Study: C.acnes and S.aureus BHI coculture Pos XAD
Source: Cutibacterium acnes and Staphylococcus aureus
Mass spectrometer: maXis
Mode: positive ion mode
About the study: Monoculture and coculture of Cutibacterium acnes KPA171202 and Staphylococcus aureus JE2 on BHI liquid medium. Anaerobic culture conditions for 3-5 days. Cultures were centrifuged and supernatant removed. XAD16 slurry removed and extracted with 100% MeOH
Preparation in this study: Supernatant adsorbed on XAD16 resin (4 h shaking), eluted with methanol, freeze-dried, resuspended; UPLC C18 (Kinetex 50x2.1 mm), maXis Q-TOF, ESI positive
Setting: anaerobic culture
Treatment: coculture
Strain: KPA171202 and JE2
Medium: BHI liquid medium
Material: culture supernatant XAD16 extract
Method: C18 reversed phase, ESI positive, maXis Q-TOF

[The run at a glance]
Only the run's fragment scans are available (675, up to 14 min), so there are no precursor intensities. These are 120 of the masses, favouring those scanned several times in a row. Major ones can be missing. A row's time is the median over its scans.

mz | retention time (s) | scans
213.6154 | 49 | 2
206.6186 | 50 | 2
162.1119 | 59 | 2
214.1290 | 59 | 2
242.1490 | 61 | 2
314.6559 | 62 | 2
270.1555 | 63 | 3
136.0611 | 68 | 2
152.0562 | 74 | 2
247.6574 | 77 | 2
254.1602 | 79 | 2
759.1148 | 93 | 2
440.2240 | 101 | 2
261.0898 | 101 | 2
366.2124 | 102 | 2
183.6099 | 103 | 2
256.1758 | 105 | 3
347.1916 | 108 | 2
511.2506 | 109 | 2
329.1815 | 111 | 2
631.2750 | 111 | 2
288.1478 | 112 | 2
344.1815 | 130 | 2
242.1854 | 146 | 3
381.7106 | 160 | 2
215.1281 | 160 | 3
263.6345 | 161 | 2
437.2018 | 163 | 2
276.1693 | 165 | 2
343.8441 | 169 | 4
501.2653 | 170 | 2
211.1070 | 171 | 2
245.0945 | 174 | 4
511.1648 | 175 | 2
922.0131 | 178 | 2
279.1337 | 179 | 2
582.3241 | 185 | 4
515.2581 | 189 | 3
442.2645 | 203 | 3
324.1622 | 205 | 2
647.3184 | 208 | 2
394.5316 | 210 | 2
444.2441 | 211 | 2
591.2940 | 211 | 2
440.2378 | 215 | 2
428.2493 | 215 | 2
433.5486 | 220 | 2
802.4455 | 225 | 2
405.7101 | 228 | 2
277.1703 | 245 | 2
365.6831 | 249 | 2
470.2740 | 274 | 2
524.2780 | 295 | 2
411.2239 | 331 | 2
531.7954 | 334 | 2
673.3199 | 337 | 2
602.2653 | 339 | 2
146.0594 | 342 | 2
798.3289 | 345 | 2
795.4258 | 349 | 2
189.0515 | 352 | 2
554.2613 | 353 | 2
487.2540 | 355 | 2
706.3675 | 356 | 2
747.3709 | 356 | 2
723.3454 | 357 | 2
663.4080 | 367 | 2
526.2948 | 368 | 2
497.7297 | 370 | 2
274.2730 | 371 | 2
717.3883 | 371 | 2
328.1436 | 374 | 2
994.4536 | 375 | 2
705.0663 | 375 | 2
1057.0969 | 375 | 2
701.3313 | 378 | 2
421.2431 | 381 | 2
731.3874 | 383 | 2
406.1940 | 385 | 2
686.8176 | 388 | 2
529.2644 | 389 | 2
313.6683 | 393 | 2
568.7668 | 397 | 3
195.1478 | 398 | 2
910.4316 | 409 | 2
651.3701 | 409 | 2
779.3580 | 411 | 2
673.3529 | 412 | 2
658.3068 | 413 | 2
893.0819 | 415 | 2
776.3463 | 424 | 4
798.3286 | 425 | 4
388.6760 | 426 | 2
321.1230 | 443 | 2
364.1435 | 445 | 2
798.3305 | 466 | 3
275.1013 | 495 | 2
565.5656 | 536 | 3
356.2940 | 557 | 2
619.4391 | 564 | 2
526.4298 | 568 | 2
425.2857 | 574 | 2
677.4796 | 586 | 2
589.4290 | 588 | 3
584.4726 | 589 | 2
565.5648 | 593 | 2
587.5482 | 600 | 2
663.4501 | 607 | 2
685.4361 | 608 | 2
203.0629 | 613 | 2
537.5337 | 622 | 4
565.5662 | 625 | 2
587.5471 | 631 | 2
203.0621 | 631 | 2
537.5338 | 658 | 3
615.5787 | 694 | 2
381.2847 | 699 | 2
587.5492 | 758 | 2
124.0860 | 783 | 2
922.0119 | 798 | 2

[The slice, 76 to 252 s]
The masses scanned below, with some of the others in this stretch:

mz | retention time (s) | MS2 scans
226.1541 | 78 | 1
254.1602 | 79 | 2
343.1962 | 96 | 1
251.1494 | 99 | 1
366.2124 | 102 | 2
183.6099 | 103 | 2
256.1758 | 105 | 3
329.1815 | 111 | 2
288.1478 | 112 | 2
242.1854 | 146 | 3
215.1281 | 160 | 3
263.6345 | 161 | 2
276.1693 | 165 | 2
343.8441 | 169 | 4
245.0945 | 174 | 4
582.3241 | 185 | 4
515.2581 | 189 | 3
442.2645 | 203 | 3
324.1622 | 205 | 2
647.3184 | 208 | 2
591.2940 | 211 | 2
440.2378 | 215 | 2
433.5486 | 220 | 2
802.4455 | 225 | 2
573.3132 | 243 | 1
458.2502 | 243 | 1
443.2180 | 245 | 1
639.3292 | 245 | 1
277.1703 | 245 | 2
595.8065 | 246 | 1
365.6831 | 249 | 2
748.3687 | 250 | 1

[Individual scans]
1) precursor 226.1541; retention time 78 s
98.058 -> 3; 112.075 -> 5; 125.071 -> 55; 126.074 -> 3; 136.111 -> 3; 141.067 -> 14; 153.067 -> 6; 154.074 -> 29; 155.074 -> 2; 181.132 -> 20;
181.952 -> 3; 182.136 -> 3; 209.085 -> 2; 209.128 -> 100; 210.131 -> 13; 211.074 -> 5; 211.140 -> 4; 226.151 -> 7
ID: Ion C11H20N3O2+, likely [M+H]+ of C11H19N3O2; structure open. (p = 0.90). Likely class: Carboxylic acids and derivatives.
Possible structures for C11H19N3O2 [M+H]+ (probability): 39% NCCCCC1NC(=O)C2CCCN2C1=O; 61% other
Annotated peaks: 209.128 C11H17N2O2+ (loss of NH3); 181.132 C10H17N2O+ (loss of CH3NO); 154.074 C7H10N2O2+•; 125.071 C6H9N2O+ (loss of C5H11NO); 112.075 C6H10NO+ (loss of C5H10N2O)

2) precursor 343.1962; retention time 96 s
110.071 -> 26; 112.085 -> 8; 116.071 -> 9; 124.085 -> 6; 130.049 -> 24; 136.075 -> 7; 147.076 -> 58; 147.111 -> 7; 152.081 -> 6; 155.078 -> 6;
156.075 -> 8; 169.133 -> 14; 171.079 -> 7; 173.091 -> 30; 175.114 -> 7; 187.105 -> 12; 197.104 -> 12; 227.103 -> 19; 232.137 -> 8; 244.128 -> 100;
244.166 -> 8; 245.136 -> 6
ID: Ion C15H27N4O5+, likely [M+H]+ of C15H26N4O5; structure open. (p = 0.94).
Possible structures for C15H26N4O5 [M+H]+ (probability): 26% Val-Pro-Gln, CC(C)C(N)C(=O)N1CCCC1C(=O)NC(CCC(N)=O)C(=O)O; 74% other
Annotated peaks: 244.128 C10H18N3O4+ (loss of C5H9NO); 227.103 C10H15N2O4+ (loss of C5H12N2O); 197.104 C10H15NO3+•; 173.091 C7H13N2O3+ (loss of C8H14N2O2); 169.133 C9H17N2O+ (loss of C6H10N2O4); 152.081 C7H10N3O+ (loss of C8H17NO4); 147.076 C5H11N2O3+ (loss of C10H16N2O2); 136.075 C8H10NO+; 130.049 C5H8NO3+; 116.071 C5H10NO2+; 110.071 C5H8N3+

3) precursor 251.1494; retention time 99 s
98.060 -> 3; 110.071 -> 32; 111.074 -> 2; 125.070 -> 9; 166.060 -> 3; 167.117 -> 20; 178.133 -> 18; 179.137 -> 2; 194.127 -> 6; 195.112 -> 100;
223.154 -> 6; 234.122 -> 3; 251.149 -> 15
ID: Composition C12H19N4O2+; not identified further. (p = 0.97). Likely class: Carboxylic acids and derivatives.
Annotated peaks: 251.149 C12H19N4O2+ precursor; 223.154 C11H19N4O+ (loss of CO); 195.112 C10H15N2O2+ (loss of C2H4N2); 194.127 C10H16N3O+ (loss of C2H3NO); 178.133 C10H16N3+ (loss of C2H3NO2); 167.117 C9H15N2O+ (loss of C3H4N2O); 125.070 C6H9N2O+ (loss of C6H10N2O); 110.071 C5H8N3+ (loss of C7H11NO2)

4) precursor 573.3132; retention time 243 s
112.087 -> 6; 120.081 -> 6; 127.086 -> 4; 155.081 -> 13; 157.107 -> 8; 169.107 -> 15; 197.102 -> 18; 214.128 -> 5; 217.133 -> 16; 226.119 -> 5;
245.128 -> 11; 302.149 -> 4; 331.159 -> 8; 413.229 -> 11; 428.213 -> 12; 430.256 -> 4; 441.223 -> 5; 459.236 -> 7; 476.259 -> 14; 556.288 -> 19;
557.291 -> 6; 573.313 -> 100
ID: Tentatively NC(N)=NCCCC(N)C(=O)NCC(=O)N1CCCC1C(=O)NC(Cc1ccccc1)C(=O)N1CCCC1C(=O)O or a related isomer (C27H40N8O6, [M+H]+). (p = 0.51). Likely class: Polypeptides.
Possible structures for C27H40N8O6 [M+H]+ (probability): 11% NC(N)=NCCCC(N)C(=O)NCC(=O)N1CCCC1C(=O)NC(Cc1ccccc1)C(=O)N1CCCC1C(=O)O; 89% other
Annotated peaks: 573.313 C27H41N8O6+ precursor; 556.288 C27H38N7O6+ (loss of NH3); 476.259 C22H34N7O5+ (loss of C5H7NO); 441.223 C22H29N6O4+ (loss of C5H12N2O2); 302.149 C16H20N3O3+; 245.128 C14H17N2O2+; 226.119 C10H16N3O3+; 217.133 C13H17N2O+; 214.128 C8H16N5O2+; 169.107 C7H13N4O+; 157.107 C6H13N4O+; 155.081 C7H11N2O2+; 127.086 C6H11N2O+; 120.081 C8H10N+; 112.087 C5H10N3+

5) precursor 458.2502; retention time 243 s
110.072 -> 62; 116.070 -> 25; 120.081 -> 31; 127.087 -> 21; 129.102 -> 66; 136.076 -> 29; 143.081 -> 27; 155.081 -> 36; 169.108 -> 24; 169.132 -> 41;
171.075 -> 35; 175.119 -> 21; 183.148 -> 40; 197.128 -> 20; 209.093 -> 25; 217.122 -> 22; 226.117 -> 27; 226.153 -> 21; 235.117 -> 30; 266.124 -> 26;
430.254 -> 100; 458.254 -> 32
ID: Mass differences fit CO to 430.254. Small ions: 171.075 C7H11N2O3+, 136.076 C8H10NO+, 127.087 C6H11N2O+, 120.081 C8H10N+, 116.070 C5H10NO2+.

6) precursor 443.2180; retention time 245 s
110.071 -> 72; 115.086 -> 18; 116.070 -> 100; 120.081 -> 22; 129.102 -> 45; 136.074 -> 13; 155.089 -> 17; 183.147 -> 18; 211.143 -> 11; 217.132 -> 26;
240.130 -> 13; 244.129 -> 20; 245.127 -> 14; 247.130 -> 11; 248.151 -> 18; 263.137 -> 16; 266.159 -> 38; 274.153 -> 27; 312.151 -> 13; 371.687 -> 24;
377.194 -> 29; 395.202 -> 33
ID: Small ions: 120.081 C8H10N+, 116.070 C5H10NO2+, 115.086 C5H11N2O+.

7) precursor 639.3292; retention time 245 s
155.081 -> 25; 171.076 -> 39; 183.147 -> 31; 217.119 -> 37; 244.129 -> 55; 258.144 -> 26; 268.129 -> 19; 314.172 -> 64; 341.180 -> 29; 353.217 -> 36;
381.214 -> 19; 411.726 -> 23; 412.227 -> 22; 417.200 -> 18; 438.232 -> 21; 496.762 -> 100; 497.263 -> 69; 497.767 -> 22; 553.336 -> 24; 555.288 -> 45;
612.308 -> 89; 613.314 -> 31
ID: Small ions: 171.076 C7H11N2O3+.

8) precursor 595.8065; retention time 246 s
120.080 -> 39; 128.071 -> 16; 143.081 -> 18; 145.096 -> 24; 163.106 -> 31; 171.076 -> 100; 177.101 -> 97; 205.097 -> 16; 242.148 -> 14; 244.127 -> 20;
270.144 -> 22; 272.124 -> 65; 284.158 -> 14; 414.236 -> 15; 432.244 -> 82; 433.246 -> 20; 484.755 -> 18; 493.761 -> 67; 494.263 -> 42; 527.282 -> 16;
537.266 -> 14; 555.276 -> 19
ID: Small ions: 171.076 C7H11N2O3+, 163.106 C6H15N2O3+, 145.096 C6H13N2O2+, 143.081 C6H11N2O2+, 128.071 C6H10NO2+, 120.080 C8H10N+.

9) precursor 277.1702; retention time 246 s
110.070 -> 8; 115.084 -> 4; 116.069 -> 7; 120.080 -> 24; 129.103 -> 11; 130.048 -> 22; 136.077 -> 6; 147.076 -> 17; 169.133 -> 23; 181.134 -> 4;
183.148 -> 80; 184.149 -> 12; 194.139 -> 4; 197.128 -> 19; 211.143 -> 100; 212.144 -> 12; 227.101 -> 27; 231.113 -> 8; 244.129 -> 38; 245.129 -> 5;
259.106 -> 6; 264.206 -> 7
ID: Small ions: 129.103 C6H13N2O+, 120.080 C8H10N+.

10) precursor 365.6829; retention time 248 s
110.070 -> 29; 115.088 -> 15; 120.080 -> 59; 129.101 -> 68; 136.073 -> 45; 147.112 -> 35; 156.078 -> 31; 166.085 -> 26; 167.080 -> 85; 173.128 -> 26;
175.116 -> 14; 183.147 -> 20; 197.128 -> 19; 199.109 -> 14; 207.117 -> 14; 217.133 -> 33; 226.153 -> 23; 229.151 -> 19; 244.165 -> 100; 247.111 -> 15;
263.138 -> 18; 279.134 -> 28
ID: Small ions: 147.112 C6H15N2O2+, 120.080 C8H10N+.

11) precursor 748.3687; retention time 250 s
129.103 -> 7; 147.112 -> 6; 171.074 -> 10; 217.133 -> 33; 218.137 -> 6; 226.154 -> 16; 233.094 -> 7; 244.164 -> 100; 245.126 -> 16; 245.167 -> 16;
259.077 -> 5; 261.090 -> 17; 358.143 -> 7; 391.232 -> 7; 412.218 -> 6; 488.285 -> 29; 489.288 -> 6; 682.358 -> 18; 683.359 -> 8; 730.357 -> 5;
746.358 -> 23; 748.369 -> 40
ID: Likely CSCCC(NC(=O)C(N)CCC(=O)O)C(=O)N1CCCC1C(=O)NC(Cc1ccccc1)C(=O)N1CCCC1C(=O)NC(CCCCN)C(=O)O or a close isomer (C35H53N7O9S, [M+H]+). (p = 0.75). Likely class: Polypeptides.
Annotated peaks: 748.369 C35H54N7O9S+ precursor; 730.357 C35H52N7O8S+ (loss of H2O); 412.218 C18H30N5O6+; 244.164 C11H22N3O3+; 226.154 C11H20N3O2+; 217.133 C13H17N2O+; 171.074 C5H9N5O2+•; 147.112 C6H15N2O2+

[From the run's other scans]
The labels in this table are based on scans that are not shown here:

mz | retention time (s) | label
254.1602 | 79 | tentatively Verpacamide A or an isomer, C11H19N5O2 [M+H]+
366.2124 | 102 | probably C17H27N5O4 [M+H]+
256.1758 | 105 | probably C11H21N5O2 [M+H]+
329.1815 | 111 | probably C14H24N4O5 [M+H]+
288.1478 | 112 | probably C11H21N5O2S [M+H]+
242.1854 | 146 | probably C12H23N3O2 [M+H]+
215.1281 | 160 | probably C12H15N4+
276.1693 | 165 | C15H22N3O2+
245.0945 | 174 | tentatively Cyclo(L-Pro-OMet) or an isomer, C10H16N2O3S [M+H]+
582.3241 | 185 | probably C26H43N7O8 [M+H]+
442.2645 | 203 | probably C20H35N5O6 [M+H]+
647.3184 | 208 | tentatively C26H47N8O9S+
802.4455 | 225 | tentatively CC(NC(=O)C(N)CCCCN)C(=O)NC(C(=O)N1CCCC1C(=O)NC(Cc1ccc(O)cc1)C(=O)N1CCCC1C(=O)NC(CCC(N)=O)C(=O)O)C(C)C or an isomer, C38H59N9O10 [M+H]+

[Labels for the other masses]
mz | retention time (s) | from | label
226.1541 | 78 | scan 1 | probably C11H19N3O2 [M+H]+
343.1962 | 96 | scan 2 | probably C15H26N4O5 [M+H]+
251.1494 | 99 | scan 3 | C12H19N4O2+
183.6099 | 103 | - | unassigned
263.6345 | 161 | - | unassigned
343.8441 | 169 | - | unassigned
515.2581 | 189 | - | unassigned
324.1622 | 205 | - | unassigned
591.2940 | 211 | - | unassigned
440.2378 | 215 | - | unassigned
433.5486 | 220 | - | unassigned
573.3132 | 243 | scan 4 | tentatively NC(N)=NCCCC(N)C(=O)NCC(=O)N1CCCC1C(=O)NC(Cc1ccccc1)C(=O)N1CCCC1C(=O)O or an isomer, C27H40N8O6 [M+H]+
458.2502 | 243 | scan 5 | unassigned
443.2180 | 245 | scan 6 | unassigned
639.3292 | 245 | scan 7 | unassigned
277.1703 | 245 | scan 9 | unassigned
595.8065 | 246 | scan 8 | unassigned
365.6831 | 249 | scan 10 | unassigned
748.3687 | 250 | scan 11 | likely CSCCC(NC(=O)C(N)CCC(=O)O)C(=O)N1CCCC1C(=O)NC(Cc1ccccc1)C(=O)N1CCCC1C(=O)NC(CCCCN)C(=O)O or an isomer, C35H53N7O9S [M+H]+